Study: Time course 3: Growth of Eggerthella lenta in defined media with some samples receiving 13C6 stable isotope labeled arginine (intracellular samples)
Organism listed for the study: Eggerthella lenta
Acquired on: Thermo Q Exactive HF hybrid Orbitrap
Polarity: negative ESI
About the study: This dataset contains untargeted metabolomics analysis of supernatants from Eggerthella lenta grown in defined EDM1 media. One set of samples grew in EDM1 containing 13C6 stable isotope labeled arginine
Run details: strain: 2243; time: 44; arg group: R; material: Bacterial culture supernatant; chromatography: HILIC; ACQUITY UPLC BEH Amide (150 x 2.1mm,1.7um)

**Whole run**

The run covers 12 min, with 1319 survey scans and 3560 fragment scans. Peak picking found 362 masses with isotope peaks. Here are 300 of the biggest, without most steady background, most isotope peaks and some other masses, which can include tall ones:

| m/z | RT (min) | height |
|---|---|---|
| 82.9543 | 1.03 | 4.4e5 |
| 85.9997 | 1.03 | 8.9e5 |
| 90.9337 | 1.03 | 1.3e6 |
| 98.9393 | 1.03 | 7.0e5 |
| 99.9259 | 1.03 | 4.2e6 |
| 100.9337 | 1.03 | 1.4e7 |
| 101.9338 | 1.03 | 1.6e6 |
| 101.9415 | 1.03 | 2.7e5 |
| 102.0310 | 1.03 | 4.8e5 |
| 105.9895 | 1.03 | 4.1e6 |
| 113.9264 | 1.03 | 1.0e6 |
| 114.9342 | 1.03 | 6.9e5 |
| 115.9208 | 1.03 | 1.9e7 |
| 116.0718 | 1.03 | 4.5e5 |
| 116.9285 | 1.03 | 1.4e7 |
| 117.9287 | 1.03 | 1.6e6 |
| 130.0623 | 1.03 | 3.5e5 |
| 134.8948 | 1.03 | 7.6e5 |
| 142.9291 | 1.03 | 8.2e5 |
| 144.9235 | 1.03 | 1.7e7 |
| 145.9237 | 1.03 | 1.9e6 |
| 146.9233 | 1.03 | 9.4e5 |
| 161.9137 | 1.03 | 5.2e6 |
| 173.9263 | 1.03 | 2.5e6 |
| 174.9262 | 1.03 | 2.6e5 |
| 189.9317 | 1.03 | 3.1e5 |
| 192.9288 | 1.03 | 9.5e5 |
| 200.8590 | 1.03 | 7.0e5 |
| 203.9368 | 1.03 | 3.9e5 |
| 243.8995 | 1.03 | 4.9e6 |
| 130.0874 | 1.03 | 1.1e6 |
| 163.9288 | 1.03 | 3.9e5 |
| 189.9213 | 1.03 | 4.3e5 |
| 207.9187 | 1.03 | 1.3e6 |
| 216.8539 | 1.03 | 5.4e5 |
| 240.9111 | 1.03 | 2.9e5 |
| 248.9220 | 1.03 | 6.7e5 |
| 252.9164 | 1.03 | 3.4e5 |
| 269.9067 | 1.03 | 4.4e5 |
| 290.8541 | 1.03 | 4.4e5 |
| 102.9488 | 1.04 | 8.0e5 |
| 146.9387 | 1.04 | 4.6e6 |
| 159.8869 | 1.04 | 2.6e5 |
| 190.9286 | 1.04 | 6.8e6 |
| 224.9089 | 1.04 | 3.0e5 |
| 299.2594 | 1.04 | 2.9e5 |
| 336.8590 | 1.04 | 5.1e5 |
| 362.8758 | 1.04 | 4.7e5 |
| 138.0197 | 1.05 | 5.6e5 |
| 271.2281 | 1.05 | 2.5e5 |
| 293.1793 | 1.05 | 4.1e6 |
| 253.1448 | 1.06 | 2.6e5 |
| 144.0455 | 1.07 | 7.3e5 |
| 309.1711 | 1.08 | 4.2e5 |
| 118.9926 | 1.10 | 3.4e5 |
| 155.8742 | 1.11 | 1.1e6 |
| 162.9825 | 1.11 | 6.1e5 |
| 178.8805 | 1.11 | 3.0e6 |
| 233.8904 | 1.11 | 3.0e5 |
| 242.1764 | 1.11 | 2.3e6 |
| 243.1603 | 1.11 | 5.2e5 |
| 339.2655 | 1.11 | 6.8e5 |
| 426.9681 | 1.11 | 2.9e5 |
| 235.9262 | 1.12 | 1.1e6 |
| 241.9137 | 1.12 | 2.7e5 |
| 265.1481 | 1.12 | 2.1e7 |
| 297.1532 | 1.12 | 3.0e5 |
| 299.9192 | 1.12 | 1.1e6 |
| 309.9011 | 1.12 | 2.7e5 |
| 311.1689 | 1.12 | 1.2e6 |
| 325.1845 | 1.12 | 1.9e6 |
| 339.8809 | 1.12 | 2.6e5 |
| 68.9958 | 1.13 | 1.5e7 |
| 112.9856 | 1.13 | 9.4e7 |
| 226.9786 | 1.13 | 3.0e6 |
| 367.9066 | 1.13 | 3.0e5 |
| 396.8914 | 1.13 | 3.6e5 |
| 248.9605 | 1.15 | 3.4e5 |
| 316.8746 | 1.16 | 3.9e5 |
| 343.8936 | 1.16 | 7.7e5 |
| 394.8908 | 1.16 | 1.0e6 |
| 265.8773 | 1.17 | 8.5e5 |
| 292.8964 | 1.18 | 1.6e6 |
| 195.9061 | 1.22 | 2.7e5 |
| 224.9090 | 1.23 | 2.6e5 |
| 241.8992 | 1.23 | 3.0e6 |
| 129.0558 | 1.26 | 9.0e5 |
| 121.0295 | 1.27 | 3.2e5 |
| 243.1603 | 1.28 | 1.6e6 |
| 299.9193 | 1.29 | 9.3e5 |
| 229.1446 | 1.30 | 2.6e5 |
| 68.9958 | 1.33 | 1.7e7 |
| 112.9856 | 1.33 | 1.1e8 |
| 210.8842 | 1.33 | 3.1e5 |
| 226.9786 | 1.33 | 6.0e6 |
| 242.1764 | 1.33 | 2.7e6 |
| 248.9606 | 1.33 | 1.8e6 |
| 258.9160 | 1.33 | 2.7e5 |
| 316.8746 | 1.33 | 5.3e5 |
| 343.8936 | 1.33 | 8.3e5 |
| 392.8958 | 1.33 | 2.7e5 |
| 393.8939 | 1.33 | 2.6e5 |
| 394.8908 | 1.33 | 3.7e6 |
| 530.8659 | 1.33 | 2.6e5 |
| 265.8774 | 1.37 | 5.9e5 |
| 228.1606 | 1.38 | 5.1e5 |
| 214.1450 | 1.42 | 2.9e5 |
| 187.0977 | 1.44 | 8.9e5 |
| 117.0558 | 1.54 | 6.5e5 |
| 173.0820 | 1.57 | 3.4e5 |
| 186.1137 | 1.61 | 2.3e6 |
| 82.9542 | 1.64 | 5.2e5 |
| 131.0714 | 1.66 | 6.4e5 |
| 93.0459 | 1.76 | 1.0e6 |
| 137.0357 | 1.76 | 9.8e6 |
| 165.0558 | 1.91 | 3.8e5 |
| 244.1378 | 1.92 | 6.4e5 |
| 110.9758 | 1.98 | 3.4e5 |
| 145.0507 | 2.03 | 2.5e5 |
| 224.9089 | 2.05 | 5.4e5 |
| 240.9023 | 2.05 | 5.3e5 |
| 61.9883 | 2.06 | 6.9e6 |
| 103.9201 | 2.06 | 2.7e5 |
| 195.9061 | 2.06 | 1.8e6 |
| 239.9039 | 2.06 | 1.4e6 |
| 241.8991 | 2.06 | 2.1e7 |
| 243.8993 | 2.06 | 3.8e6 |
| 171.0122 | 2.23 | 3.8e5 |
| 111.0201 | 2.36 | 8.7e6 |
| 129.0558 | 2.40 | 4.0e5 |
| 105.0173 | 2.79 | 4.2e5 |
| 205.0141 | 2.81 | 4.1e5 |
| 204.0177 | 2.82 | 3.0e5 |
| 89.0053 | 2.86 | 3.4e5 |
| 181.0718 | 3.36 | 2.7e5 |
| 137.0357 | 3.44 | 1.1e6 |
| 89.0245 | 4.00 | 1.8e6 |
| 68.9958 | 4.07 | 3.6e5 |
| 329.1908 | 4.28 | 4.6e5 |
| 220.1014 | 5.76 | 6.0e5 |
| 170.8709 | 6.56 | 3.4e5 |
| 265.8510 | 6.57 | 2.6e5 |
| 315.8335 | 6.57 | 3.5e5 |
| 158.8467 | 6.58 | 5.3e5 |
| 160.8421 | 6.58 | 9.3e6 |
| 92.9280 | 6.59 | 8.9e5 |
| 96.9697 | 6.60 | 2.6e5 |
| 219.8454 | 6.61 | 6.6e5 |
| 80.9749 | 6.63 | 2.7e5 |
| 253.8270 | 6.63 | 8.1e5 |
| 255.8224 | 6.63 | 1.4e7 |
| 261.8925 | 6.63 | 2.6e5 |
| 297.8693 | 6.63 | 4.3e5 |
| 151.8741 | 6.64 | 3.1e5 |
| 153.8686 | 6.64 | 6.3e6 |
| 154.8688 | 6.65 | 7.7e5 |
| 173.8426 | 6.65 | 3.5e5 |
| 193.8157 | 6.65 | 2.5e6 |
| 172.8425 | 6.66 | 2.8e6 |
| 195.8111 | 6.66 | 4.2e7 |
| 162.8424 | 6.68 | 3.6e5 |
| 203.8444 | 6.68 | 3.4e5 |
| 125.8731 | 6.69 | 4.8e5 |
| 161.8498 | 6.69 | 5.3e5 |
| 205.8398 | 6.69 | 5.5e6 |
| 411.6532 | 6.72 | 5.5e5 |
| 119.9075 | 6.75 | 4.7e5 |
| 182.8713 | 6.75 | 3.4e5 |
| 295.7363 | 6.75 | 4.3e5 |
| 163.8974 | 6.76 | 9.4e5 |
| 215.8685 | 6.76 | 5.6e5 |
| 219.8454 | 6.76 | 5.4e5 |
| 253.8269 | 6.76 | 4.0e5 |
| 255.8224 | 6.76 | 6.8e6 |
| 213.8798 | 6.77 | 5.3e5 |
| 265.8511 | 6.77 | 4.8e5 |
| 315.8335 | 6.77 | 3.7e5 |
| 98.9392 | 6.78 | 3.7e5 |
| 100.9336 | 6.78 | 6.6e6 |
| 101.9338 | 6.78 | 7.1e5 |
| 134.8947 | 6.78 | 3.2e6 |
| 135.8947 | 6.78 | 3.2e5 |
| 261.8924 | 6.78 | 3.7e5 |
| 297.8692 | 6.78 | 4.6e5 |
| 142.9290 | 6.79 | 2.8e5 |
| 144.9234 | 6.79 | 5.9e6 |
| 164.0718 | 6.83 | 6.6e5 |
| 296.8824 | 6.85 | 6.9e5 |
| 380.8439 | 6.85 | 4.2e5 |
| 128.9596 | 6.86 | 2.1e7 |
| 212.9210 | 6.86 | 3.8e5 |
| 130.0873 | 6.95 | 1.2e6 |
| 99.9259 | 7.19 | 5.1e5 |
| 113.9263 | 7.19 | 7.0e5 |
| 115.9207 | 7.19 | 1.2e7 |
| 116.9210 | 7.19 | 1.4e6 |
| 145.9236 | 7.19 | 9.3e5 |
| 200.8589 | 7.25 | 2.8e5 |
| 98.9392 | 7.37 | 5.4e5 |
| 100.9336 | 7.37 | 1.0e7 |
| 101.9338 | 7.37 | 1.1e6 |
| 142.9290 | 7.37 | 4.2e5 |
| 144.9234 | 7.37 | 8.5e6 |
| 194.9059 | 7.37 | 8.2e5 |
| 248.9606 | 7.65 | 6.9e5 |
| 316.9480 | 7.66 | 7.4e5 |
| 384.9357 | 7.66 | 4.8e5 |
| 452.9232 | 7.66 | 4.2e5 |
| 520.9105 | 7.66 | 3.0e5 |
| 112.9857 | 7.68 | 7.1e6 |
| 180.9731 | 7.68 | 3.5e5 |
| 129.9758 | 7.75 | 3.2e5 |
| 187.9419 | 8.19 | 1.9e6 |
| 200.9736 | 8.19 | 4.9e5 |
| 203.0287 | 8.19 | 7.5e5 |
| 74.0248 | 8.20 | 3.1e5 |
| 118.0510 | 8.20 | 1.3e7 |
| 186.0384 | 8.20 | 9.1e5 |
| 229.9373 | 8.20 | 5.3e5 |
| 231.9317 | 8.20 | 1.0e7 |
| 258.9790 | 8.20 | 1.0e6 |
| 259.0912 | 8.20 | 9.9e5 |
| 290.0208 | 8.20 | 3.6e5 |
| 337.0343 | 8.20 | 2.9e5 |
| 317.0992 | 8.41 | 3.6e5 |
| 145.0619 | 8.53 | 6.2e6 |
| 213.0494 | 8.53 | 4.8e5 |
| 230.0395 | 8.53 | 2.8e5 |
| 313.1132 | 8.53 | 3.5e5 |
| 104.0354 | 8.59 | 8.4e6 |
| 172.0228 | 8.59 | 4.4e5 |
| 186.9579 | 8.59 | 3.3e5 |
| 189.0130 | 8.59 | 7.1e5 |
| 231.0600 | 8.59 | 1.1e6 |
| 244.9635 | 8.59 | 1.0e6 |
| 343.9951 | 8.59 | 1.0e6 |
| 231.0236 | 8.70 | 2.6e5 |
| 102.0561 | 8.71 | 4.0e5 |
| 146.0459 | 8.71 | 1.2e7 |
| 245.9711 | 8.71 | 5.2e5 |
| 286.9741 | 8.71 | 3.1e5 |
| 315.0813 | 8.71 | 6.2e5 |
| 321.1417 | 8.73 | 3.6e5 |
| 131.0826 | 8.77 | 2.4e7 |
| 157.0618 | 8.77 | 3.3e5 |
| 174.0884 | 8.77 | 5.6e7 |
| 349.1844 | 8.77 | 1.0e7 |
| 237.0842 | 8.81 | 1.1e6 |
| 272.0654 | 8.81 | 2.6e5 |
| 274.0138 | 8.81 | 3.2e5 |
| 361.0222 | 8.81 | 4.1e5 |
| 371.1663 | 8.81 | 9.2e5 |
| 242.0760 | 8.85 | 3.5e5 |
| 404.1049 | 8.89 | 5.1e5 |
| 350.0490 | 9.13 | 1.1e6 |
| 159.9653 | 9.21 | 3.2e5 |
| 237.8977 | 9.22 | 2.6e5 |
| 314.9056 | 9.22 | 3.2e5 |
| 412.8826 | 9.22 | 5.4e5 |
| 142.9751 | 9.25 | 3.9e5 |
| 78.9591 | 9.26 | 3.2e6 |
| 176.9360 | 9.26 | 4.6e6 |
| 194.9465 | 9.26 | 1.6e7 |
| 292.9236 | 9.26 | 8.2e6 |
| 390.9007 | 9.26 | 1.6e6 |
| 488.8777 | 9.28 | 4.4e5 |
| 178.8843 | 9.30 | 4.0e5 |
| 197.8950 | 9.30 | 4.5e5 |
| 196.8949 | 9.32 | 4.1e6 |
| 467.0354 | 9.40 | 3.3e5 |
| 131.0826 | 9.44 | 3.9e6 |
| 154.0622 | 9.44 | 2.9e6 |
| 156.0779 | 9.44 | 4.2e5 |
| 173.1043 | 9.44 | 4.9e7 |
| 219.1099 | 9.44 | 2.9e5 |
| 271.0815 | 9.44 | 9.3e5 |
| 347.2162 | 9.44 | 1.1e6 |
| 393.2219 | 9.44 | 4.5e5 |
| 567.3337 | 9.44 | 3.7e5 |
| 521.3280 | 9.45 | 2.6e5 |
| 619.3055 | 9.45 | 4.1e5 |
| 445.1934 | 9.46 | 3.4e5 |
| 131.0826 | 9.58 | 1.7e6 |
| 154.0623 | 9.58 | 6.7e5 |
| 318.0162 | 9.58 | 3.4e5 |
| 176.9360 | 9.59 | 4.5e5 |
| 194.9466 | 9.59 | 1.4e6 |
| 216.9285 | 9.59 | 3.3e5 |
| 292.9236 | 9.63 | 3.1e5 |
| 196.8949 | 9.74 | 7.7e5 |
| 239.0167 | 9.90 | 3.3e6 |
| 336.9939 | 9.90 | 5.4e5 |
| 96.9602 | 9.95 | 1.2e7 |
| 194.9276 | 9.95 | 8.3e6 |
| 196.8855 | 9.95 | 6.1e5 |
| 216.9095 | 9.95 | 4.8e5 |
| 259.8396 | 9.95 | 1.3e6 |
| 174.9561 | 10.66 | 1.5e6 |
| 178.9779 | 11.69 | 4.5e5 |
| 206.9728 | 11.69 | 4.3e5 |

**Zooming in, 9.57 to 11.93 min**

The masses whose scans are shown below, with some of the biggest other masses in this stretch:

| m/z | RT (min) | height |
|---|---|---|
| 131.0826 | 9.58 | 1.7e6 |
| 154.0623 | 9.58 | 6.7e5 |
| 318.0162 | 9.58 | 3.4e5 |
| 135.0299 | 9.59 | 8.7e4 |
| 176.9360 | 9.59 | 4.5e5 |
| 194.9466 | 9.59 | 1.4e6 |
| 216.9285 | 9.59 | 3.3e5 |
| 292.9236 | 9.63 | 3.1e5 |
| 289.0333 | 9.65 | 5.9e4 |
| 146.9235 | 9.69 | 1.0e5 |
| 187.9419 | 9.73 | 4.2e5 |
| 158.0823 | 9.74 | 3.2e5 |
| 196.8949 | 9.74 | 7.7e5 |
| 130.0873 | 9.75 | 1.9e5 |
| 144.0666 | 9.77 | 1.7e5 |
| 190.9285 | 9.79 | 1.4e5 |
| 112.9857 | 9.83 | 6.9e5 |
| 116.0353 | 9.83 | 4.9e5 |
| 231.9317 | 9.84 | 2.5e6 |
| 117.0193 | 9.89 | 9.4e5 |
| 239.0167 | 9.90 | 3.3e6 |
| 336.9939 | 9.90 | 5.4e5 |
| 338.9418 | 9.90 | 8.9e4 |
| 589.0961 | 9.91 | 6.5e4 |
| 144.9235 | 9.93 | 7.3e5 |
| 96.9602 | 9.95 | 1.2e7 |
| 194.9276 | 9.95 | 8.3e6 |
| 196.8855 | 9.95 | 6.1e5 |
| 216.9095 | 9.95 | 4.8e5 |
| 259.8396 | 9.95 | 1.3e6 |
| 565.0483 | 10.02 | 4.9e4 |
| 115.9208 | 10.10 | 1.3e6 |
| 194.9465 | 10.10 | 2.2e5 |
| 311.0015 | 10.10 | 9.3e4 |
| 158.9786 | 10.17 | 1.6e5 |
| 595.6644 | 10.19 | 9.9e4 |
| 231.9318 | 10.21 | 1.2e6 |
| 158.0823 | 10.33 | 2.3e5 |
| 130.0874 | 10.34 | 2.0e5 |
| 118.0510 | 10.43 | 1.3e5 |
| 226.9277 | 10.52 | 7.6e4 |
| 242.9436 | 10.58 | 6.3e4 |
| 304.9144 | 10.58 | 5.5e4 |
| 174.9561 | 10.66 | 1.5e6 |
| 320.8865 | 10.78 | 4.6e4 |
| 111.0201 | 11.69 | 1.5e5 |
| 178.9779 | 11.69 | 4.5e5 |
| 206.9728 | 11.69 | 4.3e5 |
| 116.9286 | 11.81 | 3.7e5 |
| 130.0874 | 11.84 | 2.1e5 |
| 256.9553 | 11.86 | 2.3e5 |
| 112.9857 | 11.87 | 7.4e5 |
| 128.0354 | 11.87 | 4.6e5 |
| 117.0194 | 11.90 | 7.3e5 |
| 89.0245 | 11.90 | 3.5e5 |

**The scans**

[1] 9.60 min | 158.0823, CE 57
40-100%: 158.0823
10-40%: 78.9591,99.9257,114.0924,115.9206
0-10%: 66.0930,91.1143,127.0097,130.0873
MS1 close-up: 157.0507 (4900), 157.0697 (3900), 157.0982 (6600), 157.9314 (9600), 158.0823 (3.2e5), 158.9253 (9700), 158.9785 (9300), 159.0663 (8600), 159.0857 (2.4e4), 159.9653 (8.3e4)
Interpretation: Likely formula C7H13NO3 ([M-H]-, ion C7H12NO3-).

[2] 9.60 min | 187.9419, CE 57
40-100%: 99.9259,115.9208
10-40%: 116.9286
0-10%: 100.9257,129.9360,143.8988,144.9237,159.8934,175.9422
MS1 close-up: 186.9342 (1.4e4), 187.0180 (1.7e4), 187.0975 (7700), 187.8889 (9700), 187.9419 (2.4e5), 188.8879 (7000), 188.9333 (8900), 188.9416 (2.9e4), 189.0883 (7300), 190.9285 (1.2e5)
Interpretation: Likely inorganic or metal-containing ion.

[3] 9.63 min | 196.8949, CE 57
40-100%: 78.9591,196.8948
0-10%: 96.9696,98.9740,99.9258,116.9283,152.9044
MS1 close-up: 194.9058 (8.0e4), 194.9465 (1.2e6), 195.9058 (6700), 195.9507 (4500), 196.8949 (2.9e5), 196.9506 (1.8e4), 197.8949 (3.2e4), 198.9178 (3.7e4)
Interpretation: Likely inorganic or metal-containing ion.

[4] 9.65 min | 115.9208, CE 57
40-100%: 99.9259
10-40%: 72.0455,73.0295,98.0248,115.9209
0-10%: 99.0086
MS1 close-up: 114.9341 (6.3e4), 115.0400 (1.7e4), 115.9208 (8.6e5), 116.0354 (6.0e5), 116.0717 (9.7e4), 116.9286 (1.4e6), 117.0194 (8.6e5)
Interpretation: No confident match or formula.

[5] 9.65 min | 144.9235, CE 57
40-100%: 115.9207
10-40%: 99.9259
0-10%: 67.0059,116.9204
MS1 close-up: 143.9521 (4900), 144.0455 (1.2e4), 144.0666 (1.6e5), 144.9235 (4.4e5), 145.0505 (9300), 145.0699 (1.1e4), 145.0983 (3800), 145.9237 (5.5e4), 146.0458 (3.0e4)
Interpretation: Likely inorganic or metal-containing ion.

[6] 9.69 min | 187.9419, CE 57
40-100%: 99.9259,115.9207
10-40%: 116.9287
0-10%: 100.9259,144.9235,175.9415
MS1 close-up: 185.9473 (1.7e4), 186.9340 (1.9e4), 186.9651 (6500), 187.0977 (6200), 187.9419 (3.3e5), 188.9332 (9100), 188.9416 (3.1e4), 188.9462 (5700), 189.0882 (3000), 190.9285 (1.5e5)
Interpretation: Likely inorganic or metal-containing ion.

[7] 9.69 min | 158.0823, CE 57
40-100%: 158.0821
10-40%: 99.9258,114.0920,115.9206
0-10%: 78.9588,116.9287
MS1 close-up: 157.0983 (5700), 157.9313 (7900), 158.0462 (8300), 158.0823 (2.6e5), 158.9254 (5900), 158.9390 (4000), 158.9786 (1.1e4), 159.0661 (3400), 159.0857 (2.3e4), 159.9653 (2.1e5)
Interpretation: Likely inorganic or metal-containing ion.

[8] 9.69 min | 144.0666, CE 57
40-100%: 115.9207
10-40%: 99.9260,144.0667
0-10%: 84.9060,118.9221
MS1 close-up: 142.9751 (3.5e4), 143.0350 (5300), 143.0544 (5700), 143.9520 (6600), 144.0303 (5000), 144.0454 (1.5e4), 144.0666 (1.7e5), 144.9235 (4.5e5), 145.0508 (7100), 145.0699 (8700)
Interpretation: Composition C6H10NO3-; not identified further. This scan alone may not settle the call. Much of the strong signal is not assigned to this ion.

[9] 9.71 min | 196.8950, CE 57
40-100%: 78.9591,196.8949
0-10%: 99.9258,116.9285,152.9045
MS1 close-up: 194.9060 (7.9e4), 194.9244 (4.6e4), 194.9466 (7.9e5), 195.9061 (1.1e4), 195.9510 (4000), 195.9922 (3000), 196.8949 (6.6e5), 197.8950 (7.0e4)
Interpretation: Likely inorganic or metal-containing ion. This scan alone may not settle the call.

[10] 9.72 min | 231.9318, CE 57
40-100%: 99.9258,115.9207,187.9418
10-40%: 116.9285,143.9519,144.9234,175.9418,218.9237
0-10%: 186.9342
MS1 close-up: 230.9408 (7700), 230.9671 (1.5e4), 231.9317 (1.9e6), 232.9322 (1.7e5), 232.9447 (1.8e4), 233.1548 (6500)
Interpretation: Likely inorganic or metal-containing ion.

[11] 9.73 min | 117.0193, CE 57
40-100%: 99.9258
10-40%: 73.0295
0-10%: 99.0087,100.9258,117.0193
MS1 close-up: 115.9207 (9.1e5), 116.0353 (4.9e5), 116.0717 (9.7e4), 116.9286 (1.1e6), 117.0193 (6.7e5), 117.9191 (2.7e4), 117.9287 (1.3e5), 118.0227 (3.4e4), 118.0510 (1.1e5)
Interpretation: [M-H]- of C4H6O4, probably Succinic acid, O=C(O)CCC(=O)O. The spectrum may be mixed.

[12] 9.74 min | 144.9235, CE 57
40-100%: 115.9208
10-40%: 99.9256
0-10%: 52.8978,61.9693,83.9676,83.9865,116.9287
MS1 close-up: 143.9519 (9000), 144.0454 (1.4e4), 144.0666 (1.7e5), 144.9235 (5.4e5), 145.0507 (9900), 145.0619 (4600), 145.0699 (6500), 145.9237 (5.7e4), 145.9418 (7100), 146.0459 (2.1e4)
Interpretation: Likely inorganic or metal-containing ion.

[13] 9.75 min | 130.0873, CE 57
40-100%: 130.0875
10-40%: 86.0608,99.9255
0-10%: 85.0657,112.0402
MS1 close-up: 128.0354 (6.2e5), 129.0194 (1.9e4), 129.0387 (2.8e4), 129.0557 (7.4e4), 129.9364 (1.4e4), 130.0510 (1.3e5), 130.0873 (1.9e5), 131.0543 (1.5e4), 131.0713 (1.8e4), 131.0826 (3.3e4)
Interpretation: Likely formula C6H13NO2 ([M-H]-, ion C6H12NO2-). Likely class: Carboxylic acids and derivatives.
Ranked candidates for C6H13NO2 [M-H]-: 0.14 Leucine, CC(C)CC(N)C(=O)O | 0.04 2-(propan-2-ylamino)propanoic acid, CC(C)NC(C)C(=O)O | 0.82 other
Peak formulas, by exact mass: 85.0657 C5H9O- loss of CH3NO | 86.0608 C4H8NO- loss of C2H4O | 130.0875 C6H12NO2- precursor

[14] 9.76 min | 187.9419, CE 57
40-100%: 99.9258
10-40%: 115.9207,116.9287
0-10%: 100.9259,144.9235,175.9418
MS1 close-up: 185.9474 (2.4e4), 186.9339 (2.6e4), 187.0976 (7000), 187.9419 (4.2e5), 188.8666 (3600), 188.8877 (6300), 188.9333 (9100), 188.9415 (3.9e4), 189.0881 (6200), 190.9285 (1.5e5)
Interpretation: Likely inorganic or metal-containing ion.

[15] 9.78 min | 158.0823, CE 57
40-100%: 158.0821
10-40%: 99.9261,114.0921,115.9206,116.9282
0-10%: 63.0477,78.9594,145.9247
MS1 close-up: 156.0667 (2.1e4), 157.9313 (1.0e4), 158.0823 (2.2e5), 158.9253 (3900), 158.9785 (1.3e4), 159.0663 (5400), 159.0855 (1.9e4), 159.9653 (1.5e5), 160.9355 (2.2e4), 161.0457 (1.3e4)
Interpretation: Likely inorganic or metal-containing ion.

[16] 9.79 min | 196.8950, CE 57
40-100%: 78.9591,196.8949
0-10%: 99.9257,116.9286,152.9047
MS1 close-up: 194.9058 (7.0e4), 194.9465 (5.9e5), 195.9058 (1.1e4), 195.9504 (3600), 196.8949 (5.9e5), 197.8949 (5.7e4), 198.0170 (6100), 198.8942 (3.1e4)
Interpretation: Likely inorganic or metal-containing ion. This scan alone may not settle the call.

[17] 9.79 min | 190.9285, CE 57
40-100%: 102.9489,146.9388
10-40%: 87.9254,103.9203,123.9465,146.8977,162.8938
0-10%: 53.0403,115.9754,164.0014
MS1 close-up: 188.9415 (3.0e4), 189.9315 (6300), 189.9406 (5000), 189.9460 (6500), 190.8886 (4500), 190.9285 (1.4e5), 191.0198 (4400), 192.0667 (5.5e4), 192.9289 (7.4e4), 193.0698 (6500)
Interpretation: Likely inorganic or metal-containing ion.

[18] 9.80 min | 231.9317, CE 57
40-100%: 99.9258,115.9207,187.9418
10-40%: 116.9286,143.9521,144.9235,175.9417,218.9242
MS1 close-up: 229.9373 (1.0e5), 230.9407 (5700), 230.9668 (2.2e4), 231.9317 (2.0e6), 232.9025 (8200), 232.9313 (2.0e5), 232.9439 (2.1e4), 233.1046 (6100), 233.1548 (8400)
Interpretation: Likely inorganic or metal-containing ion.

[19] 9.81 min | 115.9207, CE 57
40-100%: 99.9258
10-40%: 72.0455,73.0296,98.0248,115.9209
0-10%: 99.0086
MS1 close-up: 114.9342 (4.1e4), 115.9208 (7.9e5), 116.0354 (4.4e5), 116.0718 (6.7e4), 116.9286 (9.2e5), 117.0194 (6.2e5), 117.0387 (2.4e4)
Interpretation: Unassigned.

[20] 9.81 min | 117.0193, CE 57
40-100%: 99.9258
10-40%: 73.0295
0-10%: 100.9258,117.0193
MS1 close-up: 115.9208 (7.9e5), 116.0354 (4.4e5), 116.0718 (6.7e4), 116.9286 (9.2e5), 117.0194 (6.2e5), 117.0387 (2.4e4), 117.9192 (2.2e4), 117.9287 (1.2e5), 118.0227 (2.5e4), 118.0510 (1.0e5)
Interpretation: Composition C4H5O4-; not identified further. The spectrum may be mixed.

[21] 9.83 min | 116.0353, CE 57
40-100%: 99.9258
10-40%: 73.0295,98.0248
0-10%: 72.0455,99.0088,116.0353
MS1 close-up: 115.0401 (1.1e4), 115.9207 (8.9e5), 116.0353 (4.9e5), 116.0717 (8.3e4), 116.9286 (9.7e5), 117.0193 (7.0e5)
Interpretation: Composition C4H6NO3-; not identified further. Much of the strong signal is not assigned to this ion. The spectrum may be mixed.

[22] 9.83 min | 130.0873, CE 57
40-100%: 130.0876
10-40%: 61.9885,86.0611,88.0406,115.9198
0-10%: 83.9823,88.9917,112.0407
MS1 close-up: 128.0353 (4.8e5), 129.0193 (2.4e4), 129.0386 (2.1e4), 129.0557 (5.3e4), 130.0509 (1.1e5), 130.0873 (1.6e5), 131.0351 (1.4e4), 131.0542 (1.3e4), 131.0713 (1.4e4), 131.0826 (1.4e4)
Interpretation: Composition C6H12NO2-; not identified further.

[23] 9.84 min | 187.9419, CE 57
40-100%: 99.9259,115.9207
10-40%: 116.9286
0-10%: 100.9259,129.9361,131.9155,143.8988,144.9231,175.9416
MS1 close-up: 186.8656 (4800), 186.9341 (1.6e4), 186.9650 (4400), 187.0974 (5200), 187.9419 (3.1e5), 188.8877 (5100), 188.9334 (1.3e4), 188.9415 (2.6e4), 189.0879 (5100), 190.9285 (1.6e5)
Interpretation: Likely inorganic or metal-containing ion.

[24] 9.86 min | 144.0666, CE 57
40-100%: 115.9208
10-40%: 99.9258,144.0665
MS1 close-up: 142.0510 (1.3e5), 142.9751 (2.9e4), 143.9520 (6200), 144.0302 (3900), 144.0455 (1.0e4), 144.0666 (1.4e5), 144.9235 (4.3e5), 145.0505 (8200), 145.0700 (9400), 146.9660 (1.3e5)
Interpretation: Composition C6H10NO3-; not identified further. This scan alone may not settle the call. Much of the strong signal is not assigned to this ion.

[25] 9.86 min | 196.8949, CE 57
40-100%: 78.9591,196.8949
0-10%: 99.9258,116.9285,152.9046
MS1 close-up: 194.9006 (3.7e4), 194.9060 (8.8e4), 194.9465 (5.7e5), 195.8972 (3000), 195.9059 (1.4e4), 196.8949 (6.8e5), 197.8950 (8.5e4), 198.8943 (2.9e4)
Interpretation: Likely inorganic or metal-containing ion. This scan alone may not settle the call.

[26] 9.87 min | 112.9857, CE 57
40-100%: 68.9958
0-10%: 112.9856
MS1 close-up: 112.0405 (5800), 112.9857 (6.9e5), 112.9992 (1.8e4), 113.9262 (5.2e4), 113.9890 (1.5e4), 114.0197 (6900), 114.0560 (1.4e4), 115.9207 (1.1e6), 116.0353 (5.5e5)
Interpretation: [M-H]- of C2HF3O2; a weak lead is Trifluoroacetic acid, O=C(O)C(F)(F)F or something close to it.
Ranked candidates for C2HF3O2 [M-H]-: 0.48 Trifluoroacetic acid, O=C(O)C(F)(F)F | 0.52 other
Peak formulas, by exact mass: 68.9958 CF3- loss of CO2 | 112.9856 C2F3O2- precursor

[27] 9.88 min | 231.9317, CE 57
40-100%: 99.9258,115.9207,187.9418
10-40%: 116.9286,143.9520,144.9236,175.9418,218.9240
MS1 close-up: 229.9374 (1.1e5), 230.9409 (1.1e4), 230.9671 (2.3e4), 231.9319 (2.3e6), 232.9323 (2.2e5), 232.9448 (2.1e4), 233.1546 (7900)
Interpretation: Likely inorganic or metal-containing ion.

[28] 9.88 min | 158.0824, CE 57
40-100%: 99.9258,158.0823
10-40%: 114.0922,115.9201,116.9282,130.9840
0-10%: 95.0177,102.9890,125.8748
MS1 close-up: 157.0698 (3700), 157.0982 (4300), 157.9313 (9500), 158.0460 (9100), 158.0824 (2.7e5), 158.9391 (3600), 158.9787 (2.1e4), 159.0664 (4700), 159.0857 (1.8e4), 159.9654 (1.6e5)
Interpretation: Likely formula C7H13NO3 ([M-H]-, ion C7H12NO3-). Much of the strong signal is not assigned to this ion.

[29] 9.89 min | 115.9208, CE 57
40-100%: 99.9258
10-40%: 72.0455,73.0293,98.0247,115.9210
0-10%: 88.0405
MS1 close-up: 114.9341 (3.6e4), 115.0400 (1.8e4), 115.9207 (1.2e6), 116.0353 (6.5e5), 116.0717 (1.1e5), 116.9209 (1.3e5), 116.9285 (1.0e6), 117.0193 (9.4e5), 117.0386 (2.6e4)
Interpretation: No confident match or formula.

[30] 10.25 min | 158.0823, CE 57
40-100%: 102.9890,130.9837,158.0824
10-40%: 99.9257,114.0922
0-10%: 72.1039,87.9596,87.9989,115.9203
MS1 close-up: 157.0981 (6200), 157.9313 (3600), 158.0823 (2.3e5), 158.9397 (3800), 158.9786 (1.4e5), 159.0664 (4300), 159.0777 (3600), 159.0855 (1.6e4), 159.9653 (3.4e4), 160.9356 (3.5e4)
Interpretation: Likely formula C7H13NO3 ([M-H]-, ion C7H12NO3-). Much of the strong signal is not assigned to this ion.

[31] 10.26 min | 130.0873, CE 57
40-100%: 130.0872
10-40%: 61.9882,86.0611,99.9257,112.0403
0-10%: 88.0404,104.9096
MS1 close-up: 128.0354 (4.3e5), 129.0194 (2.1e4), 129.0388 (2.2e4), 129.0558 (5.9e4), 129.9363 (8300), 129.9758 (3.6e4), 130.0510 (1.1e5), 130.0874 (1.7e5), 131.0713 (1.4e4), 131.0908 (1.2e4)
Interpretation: Composition C6H12NO2-; not identified further.

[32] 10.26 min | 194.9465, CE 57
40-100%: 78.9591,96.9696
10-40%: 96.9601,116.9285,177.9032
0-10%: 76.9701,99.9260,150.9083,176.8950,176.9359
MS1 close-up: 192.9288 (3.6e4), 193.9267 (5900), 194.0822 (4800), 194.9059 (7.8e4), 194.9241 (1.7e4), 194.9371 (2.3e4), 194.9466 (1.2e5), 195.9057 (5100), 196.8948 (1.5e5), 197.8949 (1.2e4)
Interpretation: Likely inorganic or metal-containing ion. The spectrum may be mixed.

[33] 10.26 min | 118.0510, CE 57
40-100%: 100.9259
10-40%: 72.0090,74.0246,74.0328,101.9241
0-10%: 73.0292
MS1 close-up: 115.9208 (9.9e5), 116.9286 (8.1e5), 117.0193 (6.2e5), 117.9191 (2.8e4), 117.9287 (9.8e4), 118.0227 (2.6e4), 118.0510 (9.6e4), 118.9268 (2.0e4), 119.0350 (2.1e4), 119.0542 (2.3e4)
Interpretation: No confident match or formula. The spectrum may be mixed.

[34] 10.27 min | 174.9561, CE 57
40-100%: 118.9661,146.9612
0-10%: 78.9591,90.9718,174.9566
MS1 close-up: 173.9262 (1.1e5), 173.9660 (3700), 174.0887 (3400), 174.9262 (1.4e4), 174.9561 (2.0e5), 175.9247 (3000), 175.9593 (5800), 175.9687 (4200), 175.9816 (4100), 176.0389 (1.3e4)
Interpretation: Likely calcium adduct ion: CaC3H3O6-.

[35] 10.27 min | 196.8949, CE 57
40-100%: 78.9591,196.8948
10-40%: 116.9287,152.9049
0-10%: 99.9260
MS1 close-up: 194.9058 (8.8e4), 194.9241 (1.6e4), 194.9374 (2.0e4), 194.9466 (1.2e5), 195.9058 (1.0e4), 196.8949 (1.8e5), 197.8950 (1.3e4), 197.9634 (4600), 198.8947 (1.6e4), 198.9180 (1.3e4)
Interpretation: Likely inorganic or metal-containing ion. This scan alone may not settle the call.

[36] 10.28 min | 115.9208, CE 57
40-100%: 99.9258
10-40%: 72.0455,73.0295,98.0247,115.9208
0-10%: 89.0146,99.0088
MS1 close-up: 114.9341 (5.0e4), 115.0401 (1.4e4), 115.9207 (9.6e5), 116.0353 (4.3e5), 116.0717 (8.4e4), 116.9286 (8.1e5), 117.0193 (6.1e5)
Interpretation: No confident match or formula.

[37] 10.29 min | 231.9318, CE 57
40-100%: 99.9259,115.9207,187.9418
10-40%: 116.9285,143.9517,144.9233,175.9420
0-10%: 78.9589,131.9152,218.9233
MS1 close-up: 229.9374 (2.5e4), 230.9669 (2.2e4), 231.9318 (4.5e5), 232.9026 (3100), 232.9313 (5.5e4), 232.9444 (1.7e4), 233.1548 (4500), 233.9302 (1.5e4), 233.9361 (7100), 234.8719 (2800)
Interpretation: Likely inorganic or metal-containing ion.

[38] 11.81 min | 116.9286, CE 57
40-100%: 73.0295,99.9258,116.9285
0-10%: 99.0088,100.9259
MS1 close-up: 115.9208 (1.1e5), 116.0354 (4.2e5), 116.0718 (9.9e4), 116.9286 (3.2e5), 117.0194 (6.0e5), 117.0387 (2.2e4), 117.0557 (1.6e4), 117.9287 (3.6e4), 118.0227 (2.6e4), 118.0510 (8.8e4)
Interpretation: No annotation. The spectrum may be mixed.

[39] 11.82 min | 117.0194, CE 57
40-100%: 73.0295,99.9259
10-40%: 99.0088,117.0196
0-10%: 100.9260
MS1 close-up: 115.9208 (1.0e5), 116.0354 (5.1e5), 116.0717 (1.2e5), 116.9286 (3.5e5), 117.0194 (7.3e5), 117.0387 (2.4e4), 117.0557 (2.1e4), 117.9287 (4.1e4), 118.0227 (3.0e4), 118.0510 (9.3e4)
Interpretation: [M-H]- of C4H6O4, probably Succinic acid, O=C(O)CCC(=O)O.
Ranked candidates for C4H6O4 [M-H]-: 0.75 Succinic acid, O=C(O)CCC(=O)O | 0.25 other
Peak formulas, by exact mass: 73.0295 C3H5O2- loss of CO2 | 99.0088 C4H3O3- loss of H2O | 117.0196 C4H5O4- precursor

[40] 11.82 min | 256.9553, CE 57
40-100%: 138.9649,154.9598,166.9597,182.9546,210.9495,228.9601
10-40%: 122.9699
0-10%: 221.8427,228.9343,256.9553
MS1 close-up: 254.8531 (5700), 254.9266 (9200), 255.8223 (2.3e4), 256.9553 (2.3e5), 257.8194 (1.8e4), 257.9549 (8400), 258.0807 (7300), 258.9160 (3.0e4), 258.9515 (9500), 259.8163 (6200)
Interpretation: Likely inorganic or metal-containing ion.

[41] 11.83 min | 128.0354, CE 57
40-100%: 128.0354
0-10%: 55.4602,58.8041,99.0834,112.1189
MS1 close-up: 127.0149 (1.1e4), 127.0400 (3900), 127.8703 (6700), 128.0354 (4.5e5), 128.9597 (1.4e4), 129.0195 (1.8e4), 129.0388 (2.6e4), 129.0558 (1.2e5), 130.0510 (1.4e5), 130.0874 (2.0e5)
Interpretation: Composition C5H6NO3-; not identified further. This scan alone may not settle the call.

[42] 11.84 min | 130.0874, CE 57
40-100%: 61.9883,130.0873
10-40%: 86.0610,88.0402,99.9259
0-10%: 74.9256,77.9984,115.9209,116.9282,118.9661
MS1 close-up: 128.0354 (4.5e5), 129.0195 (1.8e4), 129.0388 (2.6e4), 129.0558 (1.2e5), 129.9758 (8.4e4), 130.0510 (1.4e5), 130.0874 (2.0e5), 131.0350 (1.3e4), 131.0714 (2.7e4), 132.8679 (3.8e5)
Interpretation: Composition C6H12NO2-; not identified further. The spectrum may be mixed.

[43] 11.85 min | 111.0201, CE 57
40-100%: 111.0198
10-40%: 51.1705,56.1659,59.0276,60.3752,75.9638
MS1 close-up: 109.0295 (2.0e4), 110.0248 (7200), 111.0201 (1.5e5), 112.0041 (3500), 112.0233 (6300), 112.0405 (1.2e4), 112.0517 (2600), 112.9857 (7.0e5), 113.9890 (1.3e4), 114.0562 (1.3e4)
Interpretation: Composition C4H3N2O2-; not identified further. This scan alone may not settle the call. Much of the strong signal is not assigned to this ion.

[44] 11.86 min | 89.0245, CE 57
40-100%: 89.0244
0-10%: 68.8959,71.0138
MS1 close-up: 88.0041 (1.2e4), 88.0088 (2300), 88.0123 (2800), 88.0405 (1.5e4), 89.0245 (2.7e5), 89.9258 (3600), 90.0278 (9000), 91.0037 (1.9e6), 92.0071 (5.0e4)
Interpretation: Tentative composition C3H5O3-.

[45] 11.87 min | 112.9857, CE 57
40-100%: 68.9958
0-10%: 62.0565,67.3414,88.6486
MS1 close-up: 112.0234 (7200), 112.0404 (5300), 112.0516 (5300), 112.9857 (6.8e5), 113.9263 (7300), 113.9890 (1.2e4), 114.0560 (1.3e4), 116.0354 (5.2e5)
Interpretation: [M-H]- of C2HF3O2, probably Trifluoroacetic acid, O=C(O)C(F)(F)F. Likely class: Carboxylic acids and derivatives. This scan alone may not settle the call.
Ranked candidates for C2HF3O2 [M-H]-: 0.72 Trifluoroacetic acid, O=C(O)C(F)(F)F | 0.03 2,2-difluoro-2-hydroxyacetyl fluoride, O=C(F)C(O)(F)F | 0.25 other
Peak formulas, by exact mass: 68.9958 CF3- loss of CO2

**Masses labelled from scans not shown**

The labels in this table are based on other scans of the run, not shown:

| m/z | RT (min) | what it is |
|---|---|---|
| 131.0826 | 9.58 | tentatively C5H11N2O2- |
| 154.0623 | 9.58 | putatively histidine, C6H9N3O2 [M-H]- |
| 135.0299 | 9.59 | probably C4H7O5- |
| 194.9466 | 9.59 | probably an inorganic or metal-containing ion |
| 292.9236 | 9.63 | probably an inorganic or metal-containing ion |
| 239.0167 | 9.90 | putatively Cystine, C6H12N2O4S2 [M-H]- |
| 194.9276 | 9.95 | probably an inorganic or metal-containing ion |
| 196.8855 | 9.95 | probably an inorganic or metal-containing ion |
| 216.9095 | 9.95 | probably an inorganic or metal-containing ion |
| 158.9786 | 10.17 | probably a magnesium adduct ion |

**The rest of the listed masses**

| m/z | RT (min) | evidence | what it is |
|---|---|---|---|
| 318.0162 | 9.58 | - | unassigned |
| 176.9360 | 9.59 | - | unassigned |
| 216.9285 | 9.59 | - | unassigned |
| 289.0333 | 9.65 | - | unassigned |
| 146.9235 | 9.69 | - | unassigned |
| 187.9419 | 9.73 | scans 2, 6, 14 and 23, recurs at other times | probably an inorganic or metal-containing ion (perhaps background, or a peak's tail) |
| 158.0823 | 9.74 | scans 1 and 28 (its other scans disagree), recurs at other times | probably C7H13NO3 [M-H]- (perhaps background, or a peak's tail) |
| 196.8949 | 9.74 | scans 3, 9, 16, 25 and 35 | probably an inorganic or metal-containing ion |
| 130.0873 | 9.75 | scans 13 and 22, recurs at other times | probably C6H13NO2 [M-H]- (perhaps background, or a peak's tail) |
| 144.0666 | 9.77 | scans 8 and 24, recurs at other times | probably C6H10NO3- (the spectrum may be mixed) (perhaps background, or a peak's tail) |
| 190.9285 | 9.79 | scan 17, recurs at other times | probably an inorganic or metal-containing ion (perhaps background, or a peak's tail) |
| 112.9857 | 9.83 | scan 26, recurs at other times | tentatively Trifluoroacetic acid or an isomer, C2HF3O2 [M-H]-, usually a lab contaminant (perhaps background, or a peak's tail) |
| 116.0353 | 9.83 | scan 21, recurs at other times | probably C4H6NO3- (the spectrum may be mixed) (perhaps background, or a peak's tail) |
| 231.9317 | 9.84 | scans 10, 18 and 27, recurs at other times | probably an inorganic or metal-containing ion (perhaps background, or a peak's tail) |
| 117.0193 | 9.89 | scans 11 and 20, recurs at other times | likely Succinic acid, C4H6O4 [M-H]- (the spectrum may be mixed) (perhaps background, or a peak's tail) |
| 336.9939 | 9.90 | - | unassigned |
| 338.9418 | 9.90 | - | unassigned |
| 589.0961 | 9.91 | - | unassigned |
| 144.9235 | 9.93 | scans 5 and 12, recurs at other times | probably an inorganic or metal-containing ion (perhaps background, or a peak's tail) |
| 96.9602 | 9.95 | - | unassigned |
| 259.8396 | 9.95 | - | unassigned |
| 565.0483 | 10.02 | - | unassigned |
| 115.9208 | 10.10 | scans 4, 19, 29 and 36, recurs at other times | unassigned (perhaps background, or a peak's tail) |
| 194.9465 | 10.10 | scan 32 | probably an inorganic or metal-containing ion |
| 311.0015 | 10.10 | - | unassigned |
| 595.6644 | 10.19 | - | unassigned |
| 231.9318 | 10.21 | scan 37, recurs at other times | probably an inorganic or metal-containing ion (perhaps background, or a peak's tail) |
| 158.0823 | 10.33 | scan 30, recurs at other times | probably C7H13NO3 [M-H]- (the spectrum may be mixed) (perhaps background, or a peak's tail) |
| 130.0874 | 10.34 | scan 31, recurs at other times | probably C6H12NO2- (perhaps background, or a peak's tail) |
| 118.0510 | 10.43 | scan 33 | unassigned |
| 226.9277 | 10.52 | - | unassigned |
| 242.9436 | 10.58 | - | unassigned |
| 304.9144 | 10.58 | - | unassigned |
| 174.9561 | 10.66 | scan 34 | probably a calcium adduct ion |
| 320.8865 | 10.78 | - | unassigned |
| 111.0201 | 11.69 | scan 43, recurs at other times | probably C4H3N2O2- (the spectrum may be mixed) (perhaps background, or a peak's tail) |
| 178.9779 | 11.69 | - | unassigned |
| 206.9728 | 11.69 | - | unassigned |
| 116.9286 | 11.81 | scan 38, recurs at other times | unassigned (perhaps background, or a peak's tail) |
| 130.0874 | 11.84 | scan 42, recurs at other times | probably C6H12NO2- (the spectrum may be mixed) (perhaps background, or a peak's tail) |
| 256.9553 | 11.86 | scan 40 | probably an inorganic or metal-containing ion |
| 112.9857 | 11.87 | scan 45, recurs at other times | likely Trifluoroacetic acid, C2HF3O2 [M-H]-, usually a lab contaminant (perhaps background, or a peak's tail) |
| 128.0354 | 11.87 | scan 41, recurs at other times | probably C5H6NO3- (perhaps background, or a peak's tail) |
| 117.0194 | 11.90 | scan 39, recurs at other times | likely Succinic acid, C4H6O4 [M-H]- (perhaps background, or a peak's tail) |
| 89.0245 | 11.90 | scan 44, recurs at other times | tentatively C3H5O3- (perhaps background, or a peak's tail) |